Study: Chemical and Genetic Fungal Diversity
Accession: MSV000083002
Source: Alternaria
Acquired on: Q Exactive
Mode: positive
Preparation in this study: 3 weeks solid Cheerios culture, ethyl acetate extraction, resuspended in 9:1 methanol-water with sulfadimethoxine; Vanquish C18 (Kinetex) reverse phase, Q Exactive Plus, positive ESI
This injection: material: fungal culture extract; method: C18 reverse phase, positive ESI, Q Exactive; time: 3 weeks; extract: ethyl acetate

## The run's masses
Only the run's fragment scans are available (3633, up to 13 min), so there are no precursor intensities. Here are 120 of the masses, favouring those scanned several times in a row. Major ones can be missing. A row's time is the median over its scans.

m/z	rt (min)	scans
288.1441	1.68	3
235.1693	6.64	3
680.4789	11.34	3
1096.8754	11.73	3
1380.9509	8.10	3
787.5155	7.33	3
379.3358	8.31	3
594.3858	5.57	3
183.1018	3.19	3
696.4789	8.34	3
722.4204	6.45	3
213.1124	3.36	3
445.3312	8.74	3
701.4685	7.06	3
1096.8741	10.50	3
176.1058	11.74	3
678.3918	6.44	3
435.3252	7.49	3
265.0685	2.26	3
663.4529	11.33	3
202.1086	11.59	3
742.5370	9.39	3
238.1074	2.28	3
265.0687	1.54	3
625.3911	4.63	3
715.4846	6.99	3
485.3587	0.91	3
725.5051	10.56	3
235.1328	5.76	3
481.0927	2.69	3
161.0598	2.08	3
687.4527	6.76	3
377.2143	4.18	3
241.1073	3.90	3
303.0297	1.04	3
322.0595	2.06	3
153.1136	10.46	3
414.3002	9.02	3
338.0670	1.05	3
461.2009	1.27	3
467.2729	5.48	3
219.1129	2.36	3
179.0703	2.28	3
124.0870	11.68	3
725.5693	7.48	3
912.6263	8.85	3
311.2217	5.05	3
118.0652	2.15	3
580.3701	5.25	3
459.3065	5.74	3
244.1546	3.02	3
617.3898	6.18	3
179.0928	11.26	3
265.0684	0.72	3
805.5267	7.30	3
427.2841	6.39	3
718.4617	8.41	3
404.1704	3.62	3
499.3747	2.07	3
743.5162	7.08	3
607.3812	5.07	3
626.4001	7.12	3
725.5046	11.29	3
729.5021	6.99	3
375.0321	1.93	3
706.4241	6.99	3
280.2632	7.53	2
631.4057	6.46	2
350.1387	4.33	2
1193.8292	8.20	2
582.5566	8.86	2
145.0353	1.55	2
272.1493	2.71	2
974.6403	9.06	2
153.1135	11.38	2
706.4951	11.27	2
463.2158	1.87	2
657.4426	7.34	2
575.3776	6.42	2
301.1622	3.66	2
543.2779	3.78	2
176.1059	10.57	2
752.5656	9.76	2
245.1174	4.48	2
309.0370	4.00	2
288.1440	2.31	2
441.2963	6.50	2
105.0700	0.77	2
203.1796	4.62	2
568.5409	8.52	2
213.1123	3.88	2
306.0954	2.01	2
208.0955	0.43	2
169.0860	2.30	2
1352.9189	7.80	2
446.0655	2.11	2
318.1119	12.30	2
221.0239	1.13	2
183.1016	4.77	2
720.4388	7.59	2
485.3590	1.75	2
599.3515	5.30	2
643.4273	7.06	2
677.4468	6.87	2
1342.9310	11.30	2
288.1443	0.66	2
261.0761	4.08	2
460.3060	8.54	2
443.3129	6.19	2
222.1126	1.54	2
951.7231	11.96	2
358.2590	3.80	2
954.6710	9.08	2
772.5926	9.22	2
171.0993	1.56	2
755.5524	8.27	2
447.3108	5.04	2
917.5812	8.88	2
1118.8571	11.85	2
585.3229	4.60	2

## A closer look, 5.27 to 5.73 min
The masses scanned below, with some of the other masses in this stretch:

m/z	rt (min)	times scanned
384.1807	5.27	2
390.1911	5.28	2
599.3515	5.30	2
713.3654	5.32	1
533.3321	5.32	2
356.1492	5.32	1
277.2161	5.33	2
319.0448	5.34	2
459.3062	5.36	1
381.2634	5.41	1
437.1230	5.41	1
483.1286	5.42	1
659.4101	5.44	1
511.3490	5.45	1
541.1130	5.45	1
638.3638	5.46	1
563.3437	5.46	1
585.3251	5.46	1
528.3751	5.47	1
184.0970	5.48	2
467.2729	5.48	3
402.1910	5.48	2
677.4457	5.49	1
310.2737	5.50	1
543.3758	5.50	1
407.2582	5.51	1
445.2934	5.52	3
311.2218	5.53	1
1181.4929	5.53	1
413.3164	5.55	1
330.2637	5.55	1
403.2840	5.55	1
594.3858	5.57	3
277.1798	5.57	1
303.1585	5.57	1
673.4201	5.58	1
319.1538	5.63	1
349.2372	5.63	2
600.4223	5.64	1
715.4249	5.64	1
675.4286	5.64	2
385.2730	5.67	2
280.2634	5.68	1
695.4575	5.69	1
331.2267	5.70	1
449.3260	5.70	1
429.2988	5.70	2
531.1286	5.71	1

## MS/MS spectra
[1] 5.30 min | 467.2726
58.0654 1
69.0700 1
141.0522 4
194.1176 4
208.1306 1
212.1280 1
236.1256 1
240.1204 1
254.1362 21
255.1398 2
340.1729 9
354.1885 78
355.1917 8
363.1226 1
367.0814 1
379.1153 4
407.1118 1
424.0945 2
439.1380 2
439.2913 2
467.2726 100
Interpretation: C22H40N2NaO7+; most likely C22H40N2O7 as [M+Na]+. No structure assigned. Estimated probability 0.94. Class: Peptidomimetics.
Assigned peaks: 467.2726 C22H40N2NaO7+ precursor; 354.1885 C16H29NNaO6+; 340.1729 C15H27NNaO6+; 254.1362 C11H21NNaO4+; 194.1176 C11H16NO2+; 141.0522 C5H10NaO3+

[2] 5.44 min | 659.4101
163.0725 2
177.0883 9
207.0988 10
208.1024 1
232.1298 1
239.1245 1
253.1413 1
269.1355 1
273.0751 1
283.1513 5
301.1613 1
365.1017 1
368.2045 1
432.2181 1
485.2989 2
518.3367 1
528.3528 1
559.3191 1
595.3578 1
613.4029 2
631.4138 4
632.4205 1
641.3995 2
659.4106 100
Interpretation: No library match. No formula scored well. Losses from the precursor: H2O to 641.3995, CO to 631.4138, CH2O2 to 613.4029.

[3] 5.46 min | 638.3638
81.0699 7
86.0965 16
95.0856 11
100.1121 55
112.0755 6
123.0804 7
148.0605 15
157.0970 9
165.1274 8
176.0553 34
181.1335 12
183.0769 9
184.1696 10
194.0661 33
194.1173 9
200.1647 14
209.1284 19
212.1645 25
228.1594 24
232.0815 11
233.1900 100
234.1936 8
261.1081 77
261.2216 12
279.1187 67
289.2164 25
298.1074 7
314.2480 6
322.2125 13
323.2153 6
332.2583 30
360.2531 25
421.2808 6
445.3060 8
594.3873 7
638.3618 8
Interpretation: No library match. No formula scored well. Small ions: 165.1274 C11H17O+, 157.0970 C7H13N2O2+, 123.0804 C8H11O+, 112.0755 C6H10NO+, 100.1121 C6H14N+, 95.0856 C7H11+, 86.0965 C5H12N+, 81.0699 C6H9+.

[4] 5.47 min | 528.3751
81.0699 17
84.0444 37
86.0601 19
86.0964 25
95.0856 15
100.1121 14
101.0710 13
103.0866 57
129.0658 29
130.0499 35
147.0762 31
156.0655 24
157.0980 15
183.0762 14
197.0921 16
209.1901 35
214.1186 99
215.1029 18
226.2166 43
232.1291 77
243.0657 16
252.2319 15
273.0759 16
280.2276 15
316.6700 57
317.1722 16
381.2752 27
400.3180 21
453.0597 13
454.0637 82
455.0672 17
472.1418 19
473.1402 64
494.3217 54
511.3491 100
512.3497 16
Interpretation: C26H50N5O6+; most likely C26H46N4O6 as [M+NH4]+. No structure assigned. Estimated probability 0.96.
Assigned peaks: 511.3491 C26H47N4O6+; 400.3180 C21H42N3O4+; 381.2752 C21H37N2O4+; 317.1722 C14H25N2O6+; 280.2276 C17H30NO2+; 252.2319 C16H30NO+; 232.1291 C9H18N3O4+; 226.2166 C14H28NO+; 215.1029 C9H15N2O4+; 214.1186 C9H16N3O3+; 209.1901 C14H25O+; 197.0921 C9H13N2O3+; 183.0762 C8H11N2O3+; 157.0980 C7H13N2O2+; 156.0655 C7H10NO3+; 147.0762 C5H11N2O3+; 130.0499 C5H8NO3+; 129.0658 C5H9N2O2+; 103.0866 C4H11N2O+; 101.0710 C4H9N2O+; 100.1121 C6H14N+; 95.0856 C7H11+; 86.0964 C5H12N+; 86.0601 C4H8NO+; 84.0444 C4H6NO+; 81.0699 C6H9+

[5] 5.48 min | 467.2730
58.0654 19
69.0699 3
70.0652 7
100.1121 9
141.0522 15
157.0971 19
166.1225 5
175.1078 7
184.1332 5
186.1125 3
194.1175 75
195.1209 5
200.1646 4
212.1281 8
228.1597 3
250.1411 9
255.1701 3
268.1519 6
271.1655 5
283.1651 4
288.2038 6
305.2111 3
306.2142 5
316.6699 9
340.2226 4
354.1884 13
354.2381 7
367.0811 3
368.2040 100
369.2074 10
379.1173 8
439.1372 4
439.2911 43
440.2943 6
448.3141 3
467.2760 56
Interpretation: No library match. No formula scored well. Small ions: 166.1225 C10H16NO+, 157.0971 C7H13N2O2+, 100.1121 C6H14N+, 70.0652 C4H8N+, 58.0654 C3H8N+.

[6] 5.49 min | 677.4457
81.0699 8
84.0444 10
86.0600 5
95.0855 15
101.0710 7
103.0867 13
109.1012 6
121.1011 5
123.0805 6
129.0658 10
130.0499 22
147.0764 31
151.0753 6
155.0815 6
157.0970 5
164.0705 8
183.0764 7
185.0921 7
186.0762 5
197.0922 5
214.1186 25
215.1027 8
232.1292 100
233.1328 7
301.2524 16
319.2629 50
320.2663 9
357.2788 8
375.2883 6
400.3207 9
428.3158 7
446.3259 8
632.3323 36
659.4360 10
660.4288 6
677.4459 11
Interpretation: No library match. No formula scored well. Small ions: 155.0815 C7H11N2O2+, 147.0764 C5H11N2O3+, 130.0499 C5H8NO3+, 129.0658 C5H9N2O2+, 123.0805 C8H11O+, 109.1012 C8H13+, 103.0867 C4H11N2O+, 101.0710 C4H9N2O+, 95.0855 C7H11+, 84.0444 C4H6NO+, 81.0699 C6H9+.

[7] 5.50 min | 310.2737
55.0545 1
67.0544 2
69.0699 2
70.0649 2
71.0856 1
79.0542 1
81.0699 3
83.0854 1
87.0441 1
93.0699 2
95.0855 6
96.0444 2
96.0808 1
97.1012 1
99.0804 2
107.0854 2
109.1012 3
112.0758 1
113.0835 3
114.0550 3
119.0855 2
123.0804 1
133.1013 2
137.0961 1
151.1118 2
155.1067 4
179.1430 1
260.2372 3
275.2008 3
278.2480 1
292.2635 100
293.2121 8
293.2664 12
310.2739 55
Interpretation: The ion is C19H36NO2+. Estimated probability 0.99.
Assigned peaks: 310.2739 C19H36NO2+ precursor; 292.2635 C19H34NO+; 155.1067 C9H15O2+; 95.0855 C7H11+

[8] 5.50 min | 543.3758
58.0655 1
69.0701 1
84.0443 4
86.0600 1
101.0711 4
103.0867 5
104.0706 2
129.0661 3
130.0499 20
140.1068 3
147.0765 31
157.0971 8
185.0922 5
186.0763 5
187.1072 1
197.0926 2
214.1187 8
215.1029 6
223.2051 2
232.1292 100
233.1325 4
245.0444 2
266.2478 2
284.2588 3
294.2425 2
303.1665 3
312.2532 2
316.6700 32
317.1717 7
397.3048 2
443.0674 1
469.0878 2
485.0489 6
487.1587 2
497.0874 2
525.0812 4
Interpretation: C27H51N4O7+; most likely C27H50N4O7 as [M+H]+. No structure assigned. Estimated probability 0.78.
Assigned peaks: 317.1717 C14H25N2O6+; 232.1292 C9H18N3O4+; 215.1029 C9H15N2O4+; 214.1187 C9H16N3O3+; 186.0763 C8H12NO4+; 185.0922 C8H13N2O3+; 157.0971 C7H13N2O2+; 147.0765 C5H11N2O3+; 130.0499 C5H8NO3+; 103.0867 C4H11N2O+

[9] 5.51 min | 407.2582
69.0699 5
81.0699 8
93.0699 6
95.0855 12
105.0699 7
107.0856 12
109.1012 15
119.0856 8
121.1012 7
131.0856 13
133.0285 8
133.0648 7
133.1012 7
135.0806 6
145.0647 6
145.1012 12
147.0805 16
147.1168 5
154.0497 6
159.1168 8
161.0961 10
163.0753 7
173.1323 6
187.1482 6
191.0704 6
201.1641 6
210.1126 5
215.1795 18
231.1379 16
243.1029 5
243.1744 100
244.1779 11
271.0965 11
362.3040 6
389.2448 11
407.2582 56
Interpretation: Best ion formula, uncertain: C27H35O3+. This ion alone may not settle the call. Estimated probability 0.69.
Assigned peaks: 407.2582 C27H35O3+ precursor; 243.1744 C17H23O+; 231.1379 C15H19O2+; 215.1795 C16H23+; 201.1641 C15H21+; 191.0704 C11H11O3+; 187.1482 C14H19+; 173.1323 C13H17+; 163.0753 C10H11O2+; 161.0961 C11H13O+; 159.1168 C12H15+; 147.1168 C11H15+; 147.0805 C10H11O+; 145.1012 C11H13+; 145.0647 C10H9O+; 135.0806 C9H11O+; 133.1012 C10H13+; 133.0648 C9H9O+; 133.0285 C8H5O2+; 131.0856 C10H11+; 121.1012 C9H13+; 119.0856 C9H11+; 109.1012 C8H13+; 107.0856 C8H11+; 105.0699 C8H9+; 95.0855 C7H11+; 93.0699 C7H9+; 81.0699 C6H9+; 69.0699 C5H9+

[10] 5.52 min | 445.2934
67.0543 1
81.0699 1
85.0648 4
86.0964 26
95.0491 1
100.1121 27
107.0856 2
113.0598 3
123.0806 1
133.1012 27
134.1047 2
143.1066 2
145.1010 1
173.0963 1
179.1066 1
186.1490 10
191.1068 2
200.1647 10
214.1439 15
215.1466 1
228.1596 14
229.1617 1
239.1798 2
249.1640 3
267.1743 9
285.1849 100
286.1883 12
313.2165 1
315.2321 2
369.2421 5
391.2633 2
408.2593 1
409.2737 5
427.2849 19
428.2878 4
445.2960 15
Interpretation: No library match. No formula scored well. Small ions: 133.1012 C10H13+, 100.1121 C6H14N+, 86.0964 C5H12N+.

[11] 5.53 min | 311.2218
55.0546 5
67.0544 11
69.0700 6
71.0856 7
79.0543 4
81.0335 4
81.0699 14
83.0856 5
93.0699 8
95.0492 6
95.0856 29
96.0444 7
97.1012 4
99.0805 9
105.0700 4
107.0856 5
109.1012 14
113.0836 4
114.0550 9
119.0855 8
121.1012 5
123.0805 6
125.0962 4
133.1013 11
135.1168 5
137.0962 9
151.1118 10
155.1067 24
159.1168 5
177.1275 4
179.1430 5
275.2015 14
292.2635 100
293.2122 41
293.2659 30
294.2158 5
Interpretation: The ion is C18H31O4+. Estimated probability 1.00.
Assigned peaks: 293.2122 C18H29O3+; 275.2015 C18H27O2+; 179.1430 C12H19O+; 177.1275 C12H17O+; 159.1168 C12H15+; 155.1067 C9H15O2+; 151.1118 C10H15O+; 137.0962 C9H13O+; 135.1168 C10H15+; 133.1013 C10H13+; 125.0962 C8H13O+; 123.0805 C8H11O+; 121.1012 C9H13+; 119.0855 C9H11+; 109.1012 C8H13+; 107.0856 C8H11+; 99.0805 C6H11O+; 95.0856 C7H11+; 95.0492 C6H7O+; 93.0699 C7H9+; 83.0856 C6H11+; 81.0699 C6H9+; 81.0335 C5H5O+; 71.0856 C5H11+; 69.0700 C5H9+; 67.0544 C5H7+; 55.0546 C4H7+

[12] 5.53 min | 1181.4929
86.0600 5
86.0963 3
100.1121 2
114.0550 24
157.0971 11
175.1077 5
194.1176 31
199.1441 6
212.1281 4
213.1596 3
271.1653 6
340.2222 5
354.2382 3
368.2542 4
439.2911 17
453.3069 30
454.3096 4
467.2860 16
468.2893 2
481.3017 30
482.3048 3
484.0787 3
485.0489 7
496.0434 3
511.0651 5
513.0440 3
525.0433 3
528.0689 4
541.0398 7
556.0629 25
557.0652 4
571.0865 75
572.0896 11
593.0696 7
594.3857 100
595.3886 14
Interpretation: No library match. No formula scored well. Small ions: 157.0971 C7H13N2O2+, 114.0550 C5H8NO2+, 86.0600 C4H8NO+.

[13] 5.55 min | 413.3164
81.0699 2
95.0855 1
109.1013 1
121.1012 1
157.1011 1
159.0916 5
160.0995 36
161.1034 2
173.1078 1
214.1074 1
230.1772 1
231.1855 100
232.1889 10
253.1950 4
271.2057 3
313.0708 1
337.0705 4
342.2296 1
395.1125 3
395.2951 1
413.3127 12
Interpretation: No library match. Formula candidates: C26H41N2O2+, score 0.46.

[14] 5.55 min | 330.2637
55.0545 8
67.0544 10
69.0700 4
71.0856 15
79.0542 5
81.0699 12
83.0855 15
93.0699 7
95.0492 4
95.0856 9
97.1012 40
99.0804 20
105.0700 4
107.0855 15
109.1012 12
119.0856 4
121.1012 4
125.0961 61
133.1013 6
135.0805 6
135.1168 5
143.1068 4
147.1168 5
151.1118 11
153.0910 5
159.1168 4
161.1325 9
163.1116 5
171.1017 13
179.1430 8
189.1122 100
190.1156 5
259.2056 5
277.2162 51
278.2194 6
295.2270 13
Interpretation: The ion is C18H36NO4+. Estimated probability 1.00. Class: Fatty Acyls.
Assigned peaks: 295.2270 C18H31O3+; 277.2162 C18H29O2+; 259.2056 C18H27O+; 189.1122 C9H17O4+; 179.1430 C12H19O+; 171.1017 C9H15O3+; 163.1116 C11H15O+; 161.1325 C12H17+; 159.1168 C12H15+; 153.0910 C9H13O2+; 151.1118 C10H15O+; 147.1168 C11H15+; 143.1068 C8H15O2+; 135.1168 C10H15+; 135.0805 C9H11O+; 133.1013 C10H13+; 125.0961 C8H13O+; 121.1012 C9H13+; 119.0856 C9H11+; 109.1012 C8H13+; 107.0855 C8H11+; 105.0700 C8H9+; 99.0804 C6H11O+; 97.1012 C7H13+; 95.0856 C7H11+; 93.0699 C7H9+; 83.0855 C6H11+; 81.0699 C6H9+; 79.0542 C6H7+; 71.0856 C5H11+; 69.0700 C5H9+; 67.0544 C5H7+; 55.0545 C4H7+

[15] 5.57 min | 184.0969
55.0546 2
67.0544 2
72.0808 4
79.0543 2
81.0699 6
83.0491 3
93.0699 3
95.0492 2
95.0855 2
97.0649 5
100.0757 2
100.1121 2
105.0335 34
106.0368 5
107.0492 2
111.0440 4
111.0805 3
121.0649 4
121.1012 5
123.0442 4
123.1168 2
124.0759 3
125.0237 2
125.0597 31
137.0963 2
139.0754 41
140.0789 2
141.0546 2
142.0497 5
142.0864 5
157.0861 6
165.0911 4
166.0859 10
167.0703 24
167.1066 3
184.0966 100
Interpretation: C9H14NO3+; most likely C9H13NO3 as [M+H]+. No structure assigned. Estimated probability 0.91.
Possible structures for C9H13NO3 [M+H]+ (probability): 3-Aipta, CC(=O)C1=C(O)C(C(C)C)NC1=O 19%; something else 81%
Assigned peaks: 184.0966 C9H14NO3+ precursor; 167.0703 C9H11O3+; 166.0859 C9H12NO2+; 157.0861 C8H13O3+; 142.0864 C7H12NO2+; 142.0497 C6H8NO3+; 141.0546 C7H9O3+; 139.0754 C8H11O2+; 125.0597 C7H9O2+; 125.0237 C6H5O3+; 124.0759 C7H10NO+; 123.0442 C7H7O2+; 121.0649 C8H9O+; 111.0805 C7H11O+; 111.0440 C6H7O2+; 107.0492 C7H7O+; 105.0335 C7H5O+; 100.0757 C5H10NO+; 97.0649 C6H9O+; 95.0855 C7H11+; 95.0492 C6H7O+; 93.0699 C7H9+; 83.0491 C5H7O+; 81.0699 C6H9+; 72.0808 C4H10N+; 67.0544 C5H7+; 55.0546 C4H7+

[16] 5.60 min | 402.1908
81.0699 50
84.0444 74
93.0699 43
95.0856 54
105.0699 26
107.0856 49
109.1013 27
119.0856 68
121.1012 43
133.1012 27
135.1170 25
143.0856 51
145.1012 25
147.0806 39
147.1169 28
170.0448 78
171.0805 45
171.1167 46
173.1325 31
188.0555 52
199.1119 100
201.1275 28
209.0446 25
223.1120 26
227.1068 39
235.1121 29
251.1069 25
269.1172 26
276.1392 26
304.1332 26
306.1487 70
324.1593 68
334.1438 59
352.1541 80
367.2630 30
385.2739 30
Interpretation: C22H28NO6+; most likely C22H27NO6 as [M+H]+. No structure assigned. Estimated probability 0.94.
Possible structures for C22H27NO6 [M+H]+ (probability): Lucilactaene, CC=C(C=C(C)C=CC=CC=C(C)C(=O)C1C(O)=NC2(O)CCOC12)C(=O)OC 26%; CC=C(C=C(C)C=CC=CC=C(C)C(=O)C12OC1C(CCO)NC2=O)C(=O)OC 8%; something else 66%
Assigned peaks: 352.1541 C21H22NO4+; 334.1438 C21H20NO3+; 324.1593 C20H22NO3+; 306.1487 C20H20NO2+; 304.1332 C20H18NO2+; 276.1392 C19H18NO+; 269.1172 C17H17O3+; 251.1069 C17H15O2+; 235.1121 C17H15O+; 227.1068 C15H15O2+; 223.1120 C16H15O+; 209.0446 C10H9O5+; 201.1275 C14H17O+; 199.1119 C14H15O+; 188.0555 C7H10NO5+; 173.1325 C13H17+; 171.1167 C13H15+; 171.0805 C12H11O+; 170.0448 C7H8NO4+; 147.1169 C11H15+; 147.0806 C10H11O+; 145.1012 C11H13+; 143.0856 C11H11+; 135.1170 C10H15+; 133.1012 C10H13+; 121.1012 C9H13+; 119.0856 C9H11+; 109.1013 C8H13+; 107.0856 C8H11+; 105.0699 C8H9+; 95.0856 C7H11+; 93.0699 C7H9+; 84.0444 C4H6NO+; 81.0699 C6H9+

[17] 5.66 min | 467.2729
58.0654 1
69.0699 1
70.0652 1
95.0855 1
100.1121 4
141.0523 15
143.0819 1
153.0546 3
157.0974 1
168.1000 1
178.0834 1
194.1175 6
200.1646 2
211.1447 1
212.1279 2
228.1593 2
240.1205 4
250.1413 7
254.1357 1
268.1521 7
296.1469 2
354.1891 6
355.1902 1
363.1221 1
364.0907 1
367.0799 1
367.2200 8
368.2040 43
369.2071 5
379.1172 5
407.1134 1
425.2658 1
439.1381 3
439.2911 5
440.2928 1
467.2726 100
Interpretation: C22H40N2NaO7+; most likely C22H40N2O7 as [M+Na]+. No structure assigned. Estimated probability 1.00.
Assigned peaks: 467.2726 C22H40N2NaO7+ precursor; 368.2040 C17H31NNaO6+; 367.2200 C17H32N2NaO5+; 354.1891 C16H29NNaO6+; 296.1469 C13H23NNaO5+; 268.1521 C12H23NNaO4+; 250.1413 C12H21NNaO3+; 240.1205 C10H19NNaO4+; 200.1646 C11H22NO2+; 194.1175 C11H16NO2+; 153.0546 C8H9O3+; 141.0523 C5H10NaO3+; 100.1121 C6H14N+

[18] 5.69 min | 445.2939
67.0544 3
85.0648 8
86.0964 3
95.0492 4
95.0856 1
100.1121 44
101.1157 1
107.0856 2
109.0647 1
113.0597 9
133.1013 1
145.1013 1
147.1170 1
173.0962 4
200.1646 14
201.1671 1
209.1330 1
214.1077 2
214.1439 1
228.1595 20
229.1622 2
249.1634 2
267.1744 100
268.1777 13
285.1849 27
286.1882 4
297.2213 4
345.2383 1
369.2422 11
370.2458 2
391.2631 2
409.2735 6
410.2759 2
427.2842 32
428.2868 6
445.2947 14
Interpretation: C27H41O5+; most likely C27H40O5 as [M+H]+. No structure assigned. This scan alone may not settle the call. Estimated probability 0.81.
Assigned peaks: 445.2947 C27H41O5+ precursor; 427.2842 C27H39O4+; 409.2735 C27H37O3+; 369.2422 C24H33O3+; 285.1849 C19H25O2+; 267.1744 C19H23O+; 173.0962 C12H13O+; 113.0597 C6H9O2+; 85.0648 C5H9O+

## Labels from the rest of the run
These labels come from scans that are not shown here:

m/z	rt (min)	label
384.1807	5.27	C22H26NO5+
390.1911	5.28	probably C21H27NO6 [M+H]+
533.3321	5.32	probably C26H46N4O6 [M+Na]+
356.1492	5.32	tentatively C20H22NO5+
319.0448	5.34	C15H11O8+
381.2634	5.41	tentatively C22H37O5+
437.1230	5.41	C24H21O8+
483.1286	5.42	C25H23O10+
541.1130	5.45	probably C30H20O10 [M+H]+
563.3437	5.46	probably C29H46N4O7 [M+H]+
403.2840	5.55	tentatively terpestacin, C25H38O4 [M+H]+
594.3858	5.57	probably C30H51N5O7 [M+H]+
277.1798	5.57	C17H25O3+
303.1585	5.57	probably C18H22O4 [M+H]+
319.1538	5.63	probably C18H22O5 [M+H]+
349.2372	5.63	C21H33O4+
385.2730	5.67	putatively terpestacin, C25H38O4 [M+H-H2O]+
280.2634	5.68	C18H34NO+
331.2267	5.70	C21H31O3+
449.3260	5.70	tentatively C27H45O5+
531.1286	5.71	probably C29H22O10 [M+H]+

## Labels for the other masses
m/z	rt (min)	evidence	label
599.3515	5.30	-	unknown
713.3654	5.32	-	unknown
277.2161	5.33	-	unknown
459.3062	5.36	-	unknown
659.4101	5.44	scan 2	unknown
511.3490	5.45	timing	probably [M+H]+ of the molecule that gives 528.3751 (C26H46N4O6)
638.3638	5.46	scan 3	unknown
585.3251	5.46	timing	probably [M+Na]+ of the molecule that gives 563.3437 (C29H46N4O7)
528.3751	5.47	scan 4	probably C26H46N4O6 [M+NH4]+
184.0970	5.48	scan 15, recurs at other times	probably C9H13NO3 [M+H]+ (perhaps background, or a peak's tail)
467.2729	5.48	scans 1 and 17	probably C22H40N2O7 [M+Na]+
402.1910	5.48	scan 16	probably C22H27NO6 [M+H]+
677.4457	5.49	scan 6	unknown
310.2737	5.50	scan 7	C19H36NO2+
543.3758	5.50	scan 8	probably C27H50N4O7 [M+H]+
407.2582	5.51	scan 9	tentatively C27H35O3+
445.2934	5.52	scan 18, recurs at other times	probably C27H40O5 [M+H]+ (perhaps background, or a peak's tail)
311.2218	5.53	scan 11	C18H31O4+
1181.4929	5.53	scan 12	unknown
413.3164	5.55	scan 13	unknown
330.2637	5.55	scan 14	C18H36NO4+
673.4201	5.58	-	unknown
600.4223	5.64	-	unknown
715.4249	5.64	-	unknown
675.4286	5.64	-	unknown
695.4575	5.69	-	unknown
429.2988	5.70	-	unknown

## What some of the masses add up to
- At 5.46 min, 2 masses probably come from one molecule, C29H46N4O7: 563.3437 [M+H]+ and 585.3251 [M+Na]+.
- At 5.47 min, 2 masses probably come from one molecule, C26H46N4O6: 528.3751 [M+NH4]+ and 511.3490 [M+H]+.